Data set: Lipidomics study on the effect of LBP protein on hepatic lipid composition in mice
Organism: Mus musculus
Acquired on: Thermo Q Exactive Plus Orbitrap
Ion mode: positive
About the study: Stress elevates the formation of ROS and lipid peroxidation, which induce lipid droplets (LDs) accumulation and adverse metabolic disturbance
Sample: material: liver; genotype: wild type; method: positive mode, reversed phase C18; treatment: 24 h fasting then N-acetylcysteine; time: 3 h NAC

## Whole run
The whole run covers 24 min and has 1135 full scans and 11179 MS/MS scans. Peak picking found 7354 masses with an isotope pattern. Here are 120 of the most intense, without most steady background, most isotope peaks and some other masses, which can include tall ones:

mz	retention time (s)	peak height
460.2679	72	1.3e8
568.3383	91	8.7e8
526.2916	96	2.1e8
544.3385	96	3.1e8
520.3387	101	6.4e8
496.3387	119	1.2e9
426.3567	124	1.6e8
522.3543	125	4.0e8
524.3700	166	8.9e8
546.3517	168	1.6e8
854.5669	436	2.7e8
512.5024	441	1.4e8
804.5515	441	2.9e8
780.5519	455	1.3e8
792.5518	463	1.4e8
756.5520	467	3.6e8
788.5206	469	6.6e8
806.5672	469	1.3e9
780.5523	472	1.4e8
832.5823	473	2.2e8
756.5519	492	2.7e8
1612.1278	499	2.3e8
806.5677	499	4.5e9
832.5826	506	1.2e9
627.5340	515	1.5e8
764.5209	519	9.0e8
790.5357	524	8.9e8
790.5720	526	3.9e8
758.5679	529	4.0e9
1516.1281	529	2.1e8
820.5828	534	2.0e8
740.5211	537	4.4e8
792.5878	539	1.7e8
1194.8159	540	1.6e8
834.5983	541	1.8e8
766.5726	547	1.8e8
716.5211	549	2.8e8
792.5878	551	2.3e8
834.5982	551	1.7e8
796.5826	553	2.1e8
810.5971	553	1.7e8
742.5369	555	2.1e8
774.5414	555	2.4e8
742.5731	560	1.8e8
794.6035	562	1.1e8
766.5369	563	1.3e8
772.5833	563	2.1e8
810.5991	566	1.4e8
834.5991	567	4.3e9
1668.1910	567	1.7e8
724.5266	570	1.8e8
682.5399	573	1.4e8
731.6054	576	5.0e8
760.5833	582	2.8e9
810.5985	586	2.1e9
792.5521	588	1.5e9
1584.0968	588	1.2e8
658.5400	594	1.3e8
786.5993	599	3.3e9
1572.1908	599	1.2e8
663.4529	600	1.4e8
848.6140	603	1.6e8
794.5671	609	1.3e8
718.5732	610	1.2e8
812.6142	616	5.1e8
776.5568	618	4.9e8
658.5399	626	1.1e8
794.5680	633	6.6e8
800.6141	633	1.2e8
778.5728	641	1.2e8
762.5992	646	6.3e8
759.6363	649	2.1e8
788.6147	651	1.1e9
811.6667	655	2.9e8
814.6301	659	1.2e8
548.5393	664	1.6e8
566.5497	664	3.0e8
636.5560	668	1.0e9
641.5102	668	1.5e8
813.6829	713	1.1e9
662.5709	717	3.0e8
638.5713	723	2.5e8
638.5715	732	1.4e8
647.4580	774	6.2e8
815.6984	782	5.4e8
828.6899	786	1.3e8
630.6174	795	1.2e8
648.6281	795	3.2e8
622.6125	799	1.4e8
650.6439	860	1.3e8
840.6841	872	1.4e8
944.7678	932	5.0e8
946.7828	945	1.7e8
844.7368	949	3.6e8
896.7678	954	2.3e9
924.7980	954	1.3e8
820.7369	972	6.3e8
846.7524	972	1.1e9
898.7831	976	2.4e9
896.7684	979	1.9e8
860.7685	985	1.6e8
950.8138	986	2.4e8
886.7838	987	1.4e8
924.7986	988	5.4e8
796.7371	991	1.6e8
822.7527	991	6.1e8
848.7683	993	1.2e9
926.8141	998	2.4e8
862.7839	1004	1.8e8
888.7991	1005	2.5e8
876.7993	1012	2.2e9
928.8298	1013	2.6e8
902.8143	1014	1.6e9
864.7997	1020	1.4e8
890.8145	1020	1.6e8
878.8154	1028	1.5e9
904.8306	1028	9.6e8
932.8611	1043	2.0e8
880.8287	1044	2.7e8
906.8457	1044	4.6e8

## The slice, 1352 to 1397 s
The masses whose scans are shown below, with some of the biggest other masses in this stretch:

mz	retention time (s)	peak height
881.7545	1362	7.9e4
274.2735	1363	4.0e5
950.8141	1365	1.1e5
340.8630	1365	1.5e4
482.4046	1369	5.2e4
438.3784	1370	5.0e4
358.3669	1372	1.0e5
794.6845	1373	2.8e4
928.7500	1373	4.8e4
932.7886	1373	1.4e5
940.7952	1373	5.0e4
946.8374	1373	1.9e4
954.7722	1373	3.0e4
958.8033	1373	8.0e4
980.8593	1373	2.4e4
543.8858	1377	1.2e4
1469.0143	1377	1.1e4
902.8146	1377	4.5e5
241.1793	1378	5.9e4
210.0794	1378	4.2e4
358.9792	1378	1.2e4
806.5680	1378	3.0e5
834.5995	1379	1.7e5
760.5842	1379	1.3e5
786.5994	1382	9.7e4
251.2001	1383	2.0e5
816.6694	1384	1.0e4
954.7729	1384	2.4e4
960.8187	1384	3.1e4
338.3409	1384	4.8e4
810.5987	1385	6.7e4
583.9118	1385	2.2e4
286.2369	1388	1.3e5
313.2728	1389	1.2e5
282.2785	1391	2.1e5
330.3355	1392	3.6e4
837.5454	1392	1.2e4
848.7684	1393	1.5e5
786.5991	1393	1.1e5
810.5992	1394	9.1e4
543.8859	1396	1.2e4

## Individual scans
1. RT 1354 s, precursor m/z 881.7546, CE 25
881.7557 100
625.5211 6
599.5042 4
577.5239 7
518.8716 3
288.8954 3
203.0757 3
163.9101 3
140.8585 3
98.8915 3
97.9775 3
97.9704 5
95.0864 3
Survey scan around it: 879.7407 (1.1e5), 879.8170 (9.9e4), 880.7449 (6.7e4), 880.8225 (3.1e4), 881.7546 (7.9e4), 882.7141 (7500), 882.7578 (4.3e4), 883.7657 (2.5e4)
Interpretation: The ion is C55H102NaO6+. A better scan would help confirm this.

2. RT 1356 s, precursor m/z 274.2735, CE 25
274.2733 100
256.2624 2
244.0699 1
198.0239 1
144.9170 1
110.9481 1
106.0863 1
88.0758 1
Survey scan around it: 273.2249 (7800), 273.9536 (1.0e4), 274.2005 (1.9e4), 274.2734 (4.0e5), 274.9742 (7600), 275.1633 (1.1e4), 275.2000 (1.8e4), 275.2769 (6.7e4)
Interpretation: The ion is C16H36NO2+.

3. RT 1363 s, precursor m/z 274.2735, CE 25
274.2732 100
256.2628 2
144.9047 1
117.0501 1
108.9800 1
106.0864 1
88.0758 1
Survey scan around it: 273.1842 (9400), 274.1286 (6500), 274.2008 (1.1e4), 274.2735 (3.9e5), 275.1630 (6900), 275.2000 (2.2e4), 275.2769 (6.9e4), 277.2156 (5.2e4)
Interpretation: Tentatively Lauryldiethanolamine, CCCCCCCCCCCCN(CCO)CCO or a related isomer (C16H35NO2, [M+H]+).
Fragment ions:
  88.0758: C4H10NO+
  106.0864: C4H12NO2+
  256.2628: C16H34NO+ (H2O lost)
  274.2732: precursor

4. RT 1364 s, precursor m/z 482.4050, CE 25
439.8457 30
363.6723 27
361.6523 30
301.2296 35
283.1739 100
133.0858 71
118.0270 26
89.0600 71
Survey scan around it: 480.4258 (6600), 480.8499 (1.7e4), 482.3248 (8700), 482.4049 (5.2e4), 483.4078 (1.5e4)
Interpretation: Ion formula probably C25H56NO7+.

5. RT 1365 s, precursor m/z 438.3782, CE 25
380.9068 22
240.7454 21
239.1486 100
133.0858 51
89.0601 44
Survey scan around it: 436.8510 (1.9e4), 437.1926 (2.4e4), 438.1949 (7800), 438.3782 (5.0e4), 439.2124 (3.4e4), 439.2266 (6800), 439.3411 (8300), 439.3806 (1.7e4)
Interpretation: Ion formula probably C23H52NO6+. Class: Organooxygen compounds.
Possible structures for C23H48O6 [M+NH4]+ (probability):
  2-[2-[2-[2-(2-tridecoxyethoxy)ethoxy]ethoxy]ethoxy]ethanol, CCCCCCCCCCCCCOCCOCCOCCOCCOCCO, p=22%
  CCCCCCCCCC(CCC)OCCOCCOCCOCCOCCO, p=4%
  CC(C)CC(C)CCCC(C)CCOCCOCCOCCOCCOCCO, p=4%
  CCC(CCCCCCOCCOCCOCCOCCOCCO)CC(C)C, p=3%
  not listed, p=67%
Fragment ions:
  239.1486: C10H23O6+

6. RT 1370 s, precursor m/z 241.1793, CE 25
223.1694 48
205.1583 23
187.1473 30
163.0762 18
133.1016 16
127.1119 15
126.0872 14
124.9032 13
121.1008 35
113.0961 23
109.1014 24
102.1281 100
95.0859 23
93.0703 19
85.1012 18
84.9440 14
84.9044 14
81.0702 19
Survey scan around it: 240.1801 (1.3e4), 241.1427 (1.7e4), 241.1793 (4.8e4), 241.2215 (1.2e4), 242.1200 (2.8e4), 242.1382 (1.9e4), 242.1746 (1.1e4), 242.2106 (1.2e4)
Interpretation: The ion is C14H25O3+. The spectrum may be mixed.
Fragment ions:
  81.0702: C6H9+
  85.1012: C6H13+
  93.0703: C7H9+
  95.0859: C7H11+
  109.1014: C8H13+
  113.0961: C7H13O+
  121.1008: C9H13+
  127.1119: C8H15O+
  205.1583: C14H21O+ (2 H2O lost)
  223.1694: C14H23O2+ (H2O lost)

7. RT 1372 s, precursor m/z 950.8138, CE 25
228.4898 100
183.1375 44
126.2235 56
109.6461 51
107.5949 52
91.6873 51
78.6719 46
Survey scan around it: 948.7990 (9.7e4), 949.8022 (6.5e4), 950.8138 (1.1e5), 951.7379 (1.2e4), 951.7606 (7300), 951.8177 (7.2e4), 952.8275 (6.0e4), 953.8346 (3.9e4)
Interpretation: Ion formula probably C61H108NO6+. A better scan would help confirm this. Some main peaks are unassigned, so the spectrum may be mixed.

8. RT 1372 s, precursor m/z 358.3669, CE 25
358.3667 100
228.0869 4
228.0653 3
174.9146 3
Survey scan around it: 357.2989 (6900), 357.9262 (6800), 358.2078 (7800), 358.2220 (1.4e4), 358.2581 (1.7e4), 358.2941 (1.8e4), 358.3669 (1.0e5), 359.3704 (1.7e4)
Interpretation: Ion formula probably C22H48NO2+.

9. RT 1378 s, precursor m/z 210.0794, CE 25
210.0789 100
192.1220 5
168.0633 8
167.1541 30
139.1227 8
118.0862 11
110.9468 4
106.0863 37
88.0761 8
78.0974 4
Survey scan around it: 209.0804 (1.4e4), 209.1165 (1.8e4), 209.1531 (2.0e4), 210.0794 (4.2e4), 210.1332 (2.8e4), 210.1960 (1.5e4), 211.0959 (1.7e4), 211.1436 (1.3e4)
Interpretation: Ion formula probably C7H16NO4S+. This spectrum alone may not be enough to confirm it. The spectrum may be mixed.

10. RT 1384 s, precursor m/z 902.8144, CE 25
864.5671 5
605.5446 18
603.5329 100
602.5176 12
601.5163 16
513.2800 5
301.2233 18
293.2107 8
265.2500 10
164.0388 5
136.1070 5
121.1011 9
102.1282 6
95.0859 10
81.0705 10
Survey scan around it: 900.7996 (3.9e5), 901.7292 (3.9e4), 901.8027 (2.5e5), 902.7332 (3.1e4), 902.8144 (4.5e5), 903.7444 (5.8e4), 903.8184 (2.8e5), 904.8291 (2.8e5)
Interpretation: [M+NH4]+ of TG 54:3, C57H104O6 (rule-based lipid annotation).
Fragment ions:
  81.0705: C6H9+
  95.0859: C7H11+
  102.1282: C6H16N+
  121.1011: C9H13+
  293.2107: C18H29O3+
  602.5176: C38H68NO4+

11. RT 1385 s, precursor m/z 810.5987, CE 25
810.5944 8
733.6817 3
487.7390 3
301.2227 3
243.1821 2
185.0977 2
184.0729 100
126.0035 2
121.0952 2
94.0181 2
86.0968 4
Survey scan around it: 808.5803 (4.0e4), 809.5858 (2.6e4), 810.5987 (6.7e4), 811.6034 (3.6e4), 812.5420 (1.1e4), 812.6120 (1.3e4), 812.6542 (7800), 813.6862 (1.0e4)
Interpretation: Level 3: PC 38:4 | C46H84NO8P | [M+H]+. Sum composition; the individual chains are not resolved.
Fragment ions:
  86.0968: C5H12N+
  184.0729: C5H15NO4P+
  810.5944: precursor

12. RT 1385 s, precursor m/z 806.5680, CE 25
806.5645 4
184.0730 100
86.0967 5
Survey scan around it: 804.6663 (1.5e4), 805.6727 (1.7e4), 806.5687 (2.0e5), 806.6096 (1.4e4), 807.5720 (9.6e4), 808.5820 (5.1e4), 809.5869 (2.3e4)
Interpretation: Level 3: PC 38:6 | C46H80NO8P | [M+H]+.
Fragment ions:
  86.0967: C5H12N+
  184.0730: C5H15NO4P+
  806.5645: precursor

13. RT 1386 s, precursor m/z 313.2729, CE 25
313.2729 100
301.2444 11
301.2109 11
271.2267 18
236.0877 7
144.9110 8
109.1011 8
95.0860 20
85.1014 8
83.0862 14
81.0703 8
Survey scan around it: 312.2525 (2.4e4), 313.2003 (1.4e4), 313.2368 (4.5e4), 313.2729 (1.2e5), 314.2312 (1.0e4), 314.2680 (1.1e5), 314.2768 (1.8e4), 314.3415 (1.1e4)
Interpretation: The ion is C19H37O3+.
Fragment ions:
  81.0703: C6H9+
  83.0862: C6H11+
  85.1014: C6H13+
  95.0860: C7H11+
  109.1011: C8H13+
  271.2267: C16H31O3+ (C3H6 lost)
  313.2729: precursor

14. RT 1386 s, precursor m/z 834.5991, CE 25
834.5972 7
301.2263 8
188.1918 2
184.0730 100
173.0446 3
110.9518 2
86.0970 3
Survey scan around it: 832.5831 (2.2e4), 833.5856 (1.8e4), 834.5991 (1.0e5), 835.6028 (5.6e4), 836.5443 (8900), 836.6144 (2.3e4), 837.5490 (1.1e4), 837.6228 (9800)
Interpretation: [M+H]+ of PC 40:6, C48H84NO8P (rule-based lipid annotation).
Fragment ions:
  184.0730: C5H15NO4P+
  834.5972: precursor

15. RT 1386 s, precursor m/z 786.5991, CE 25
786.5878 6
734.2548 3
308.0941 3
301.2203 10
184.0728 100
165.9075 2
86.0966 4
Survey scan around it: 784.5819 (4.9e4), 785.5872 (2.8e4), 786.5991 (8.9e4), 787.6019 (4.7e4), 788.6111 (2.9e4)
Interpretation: Lipid: PC 36:2 (C44H84NO8P, [M+H]+). Sum composition; the individual chains are not resolved.
Fragment ions:
  184.0728: C5H15NO4P+

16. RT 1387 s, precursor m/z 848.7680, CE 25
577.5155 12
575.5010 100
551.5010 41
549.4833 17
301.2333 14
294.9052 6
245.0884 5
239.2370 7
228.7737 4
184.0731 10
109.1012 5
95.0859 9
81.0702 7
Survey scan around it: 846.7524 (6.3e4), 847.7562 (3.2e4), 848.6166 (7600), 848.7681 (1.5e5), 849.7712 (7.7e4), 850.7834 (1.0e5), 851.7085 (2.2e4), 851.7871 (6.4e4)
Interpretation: Lipid: TG 50:2 (C53H98O6, [M+NH4]+). Only the total of carbons and double bonds is known.
Fragment ions:
  81.0702: C6H9+
  95.0859: C7H11+
  109.1012: C8H13+
  239.2370: C16H31O+

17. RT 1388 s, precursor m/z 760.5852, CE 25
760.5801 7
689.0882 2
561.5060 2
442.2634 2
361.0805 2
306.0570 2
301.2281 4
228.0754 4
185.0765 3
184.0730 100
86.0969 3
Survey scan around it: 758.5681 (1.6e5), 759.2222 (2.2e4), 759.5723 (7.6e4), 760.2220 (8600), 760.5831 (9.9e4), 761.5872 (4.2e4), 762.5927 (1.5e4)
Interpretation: Fragments are those of a phosphatidylcholine. Mass fits PC 34:1, C42H82NO8P, as [M+H]+. Sum composition; the individual chains are not resolved.
Fragment ions:
  184.0730: C5H15NO4P+
  760.5801: precursor

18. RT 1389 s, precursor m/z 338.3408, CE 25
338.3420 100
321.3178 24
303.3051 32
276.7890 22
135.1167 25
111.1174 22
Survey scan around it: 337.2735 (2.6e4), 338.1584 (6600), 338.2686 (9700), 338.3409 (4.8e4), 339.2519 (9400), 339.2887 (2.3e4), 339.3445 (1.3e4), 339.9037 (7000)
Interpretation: The ion is C22H44NO+.
Fragment ions:
  111.1174: C8H15+
  135.1167: C10H15+
  303.3051: C22H39+ (H2O + NH3 lost)
  338.3420: precursor

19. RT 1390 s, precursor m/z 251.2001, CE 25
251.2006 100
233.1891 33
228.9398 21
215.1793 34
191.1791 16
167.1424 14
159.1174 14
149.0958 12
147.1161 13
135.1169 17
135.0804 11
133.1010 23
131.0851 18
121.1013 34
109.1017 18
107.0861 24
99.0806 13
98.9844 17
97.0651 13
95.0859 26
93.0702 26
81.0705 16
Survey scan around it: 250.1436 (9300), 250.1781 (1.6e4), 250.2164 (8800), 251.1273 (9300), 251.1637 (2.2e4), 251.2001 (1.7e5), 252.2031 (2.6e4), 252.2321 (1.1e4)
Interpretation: The ion is C16H27O2+.
Possible structures for C16H26O2 [M+H]+ (probability):
  Sclareolide, CC1(C)CCCC2(C)C1CCC1(C)OC(=O)CC12, p=10%
  not listed, p=90%
Fragment ions:
  81.0705: C6H9+
  93.0702: C7H9+
  95.0859: C7H11+
  97.0651: C6H9O+
  99.0806: C6H11O+
  107.0861: C8H11+
  109.1017: C8H13+
  121.1013: C9H13+
  131.0851: C10H11+
  133.1010: C10H13+
  135.0804: C9H11O+
  135.1169: C10H15+
  149.0958: C10H13O+
  167.1424: C11H19O+ (C5H8O lost)
  191.1791: C14H23+ (C2H4O2 lost)
  215.1793: C16H23+ (2 H2O lost)
  251.2006: precursor

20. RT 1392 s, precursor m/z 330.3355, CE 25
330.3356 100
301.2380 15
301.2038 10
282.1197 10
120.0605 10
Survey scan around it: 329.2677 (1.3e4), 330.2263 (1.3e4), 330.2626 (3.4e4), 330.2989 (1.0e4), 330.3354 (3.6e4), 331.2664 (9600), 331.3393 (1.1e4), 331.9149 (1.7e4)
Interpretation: Ion formula probably C20H44NO2+. The spectrum may be mixed.

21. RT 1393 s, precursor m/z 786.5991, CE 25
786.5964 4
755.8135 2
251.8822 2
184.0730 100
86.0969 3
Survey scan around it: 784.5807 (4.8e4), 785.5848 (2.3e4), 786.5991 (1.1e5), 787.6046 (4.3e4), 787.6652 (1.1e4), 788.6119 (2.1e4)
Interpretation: phosphatidylcholine; PC 36:2; C44H84NO8P; [M+H]+. Sum composition; the individual chains are not resolved.
Fragment ions:
  184.0730: C5H15NO4P+
  786.5964: precursor

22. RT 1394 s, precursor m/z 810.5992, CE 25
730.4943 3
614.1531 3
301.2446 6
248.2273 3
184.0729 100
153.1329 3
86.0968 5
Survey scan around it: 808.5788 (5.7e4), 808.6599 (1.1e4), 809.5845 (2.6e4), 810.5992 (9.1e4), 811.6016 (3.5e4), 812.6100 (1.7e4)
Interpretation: Fragments are those of a phosphatidylcholine. Mass fits PC 38:4, C46H84NO8P, as [M+H]+. Sum composition; the individual chains are not resolved.
Fragment ions:
  86.0968: C5H12N+
  184.0729: C5H15NO4P+

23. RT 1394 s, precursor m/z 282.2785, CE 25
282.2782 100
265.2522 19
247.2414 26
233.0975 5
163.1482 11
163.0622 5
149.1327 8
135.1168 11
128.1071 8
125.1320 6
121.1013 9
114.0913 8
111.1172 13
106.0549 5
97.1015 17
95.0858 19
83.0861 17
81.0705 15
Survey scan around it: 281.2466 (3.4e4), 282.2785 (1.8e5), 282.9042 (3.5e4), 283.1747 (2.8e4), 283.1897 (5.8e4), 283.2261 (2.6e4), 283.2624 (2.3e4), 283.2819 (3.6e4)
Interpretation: The ion is C18H36NO+.
Fragment ions:
  81.0705: C6H9+
  83.0861: C6H11+
  95.0858: C7H11+
  97.1015: C7H13+
  111.1172: C8H15+
  114.0913: C6H12NO+
  121.1013: C9H13+
  125.1320: C9H17+
  128.1071: C7H14NO+
  135.1168: C10H15+
  149.1327: C11H17+
  247.2414: C18H31+ (H2O + NH3 lost)
  265.2522: C18H33O+ (NH3 lost)
  282.2782: precursor

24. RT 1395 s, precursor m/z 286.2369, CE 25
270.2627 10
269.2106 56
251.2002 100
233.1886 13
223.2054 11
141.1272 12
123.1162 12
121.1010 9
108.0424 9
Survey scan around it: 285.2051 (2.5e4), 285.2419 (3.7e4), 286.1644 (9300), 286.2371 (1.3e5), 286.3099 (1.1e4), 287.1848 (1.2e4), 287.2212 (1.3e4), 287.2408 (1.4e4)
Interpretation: C16H32NO3+; most likely C16H28O3 as [M+NH4]+. No structure assigned.
Fragment ions:
  121.1010: C9H13+
  123.1162: C9H15+
  141.1272: C9H17O+
  223.2054: C15H27O+ (CH5NO2 lost)
  251.2002: C16H27O2+ (H2O + NH3 lost)
  269.2106: C16H29O3+ (NH3 lost)

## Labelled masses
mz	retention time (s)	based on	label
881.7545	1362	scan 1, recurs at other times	probably C55H102NaO6+ (perhaps background, or a peak's tail)
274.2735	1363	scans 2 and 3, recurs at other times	tentatively Lauryldiethanolamine or an isomer, C16H35NO2 [M+H]+, usually a lab contaminant (perhaps background, or a peak's tail)
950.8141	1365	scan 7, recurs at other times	tentatively C61H108NO6+ (the spectrum may be mixed) (perhaps background, or a peak's tail)
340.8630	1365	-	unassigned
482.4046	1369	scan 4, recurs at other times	tentatively C25H56NO7+ (perhaps background, or a peak's tail)
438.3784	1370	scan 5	tentatively C23H52NO6+
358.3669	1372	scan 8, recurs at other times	tentatively C22H48NO2+ (perhaps background, or a peak's tail)
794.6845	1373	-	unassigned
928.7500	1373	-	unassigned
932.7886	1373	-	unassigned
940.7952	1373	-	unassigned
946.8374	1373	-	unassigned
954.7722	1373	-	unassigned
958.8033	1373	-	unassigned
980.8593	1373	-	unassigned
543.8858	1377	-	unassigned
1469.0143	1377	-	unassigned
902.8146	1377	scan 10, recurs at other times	TG 54:3, C57H104O6 [M+NH4]+ (perhaps background, or a peak's tail)
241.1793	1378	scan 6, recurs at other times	C14H25O3+ (the spectrum may be mixed) (perhaps background, or a peak's tail)
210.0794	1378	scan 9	tentatively C7H16NO4S+ (the spectrum may be mixed)
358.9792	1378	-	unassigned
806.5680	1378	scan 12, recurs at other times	PC 38:6, C46H80NO8P [M+H]+ (perhaps background, or a peak's tail)
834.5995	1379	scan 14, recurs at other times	PC 40:6, C48H84NO8P [M+H]+ (perhaps background, or a peak's tail)
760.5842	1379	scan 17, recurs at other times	PC 34:1, C42H82NO8P [M+H]+ (perhaps background, or a peak's tail)
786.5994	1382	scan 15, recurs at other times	PC 36:2, C44H84NO8P [M+H]+ (perhaps background, or a peak's tail)
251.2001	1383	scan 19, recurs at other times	C16H27O2+ (perhaps background, or a peak's tail)
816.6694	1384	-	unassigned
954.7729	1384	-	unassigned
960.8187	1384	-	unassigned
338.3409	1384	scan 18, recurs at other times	C22H44NO+ (perhaps background, or a peak's tail)
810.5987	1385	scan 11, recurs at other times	PC 38:4, C46H84NO8P [M+H]+ (perhaps background, or a peak's tail)
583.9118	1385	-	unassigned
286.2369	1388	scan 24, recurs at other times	probably C16H28O3 [M+NH4]+ (perhaps background, or a peak's tail)
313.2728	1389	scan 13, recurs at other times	C19H37O3+ (perhaps background, or a peak's tail)
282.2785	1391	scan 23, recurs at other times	C18H36NO+ (perhaps background, or a peak's tail)
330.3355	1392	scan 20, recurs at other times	tentatively C20H44NO2+ (the spectrum may be mixed) (perhaps background, or a peak's tail)
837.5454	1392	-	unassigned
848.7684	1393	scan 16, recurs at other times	TG 50:2, C53H98O6 [M+NH4]+ (perhaps background, or a peak's tail)
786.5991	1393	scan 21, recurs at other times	PC 36:2, C44H84NO8P [M+H]+ (perhaps background, or a peak's tail)
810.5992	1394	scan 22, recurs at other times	PC 38:4, C46H84NO8P [M+H]+ (perhaps background, or a peak's tail)
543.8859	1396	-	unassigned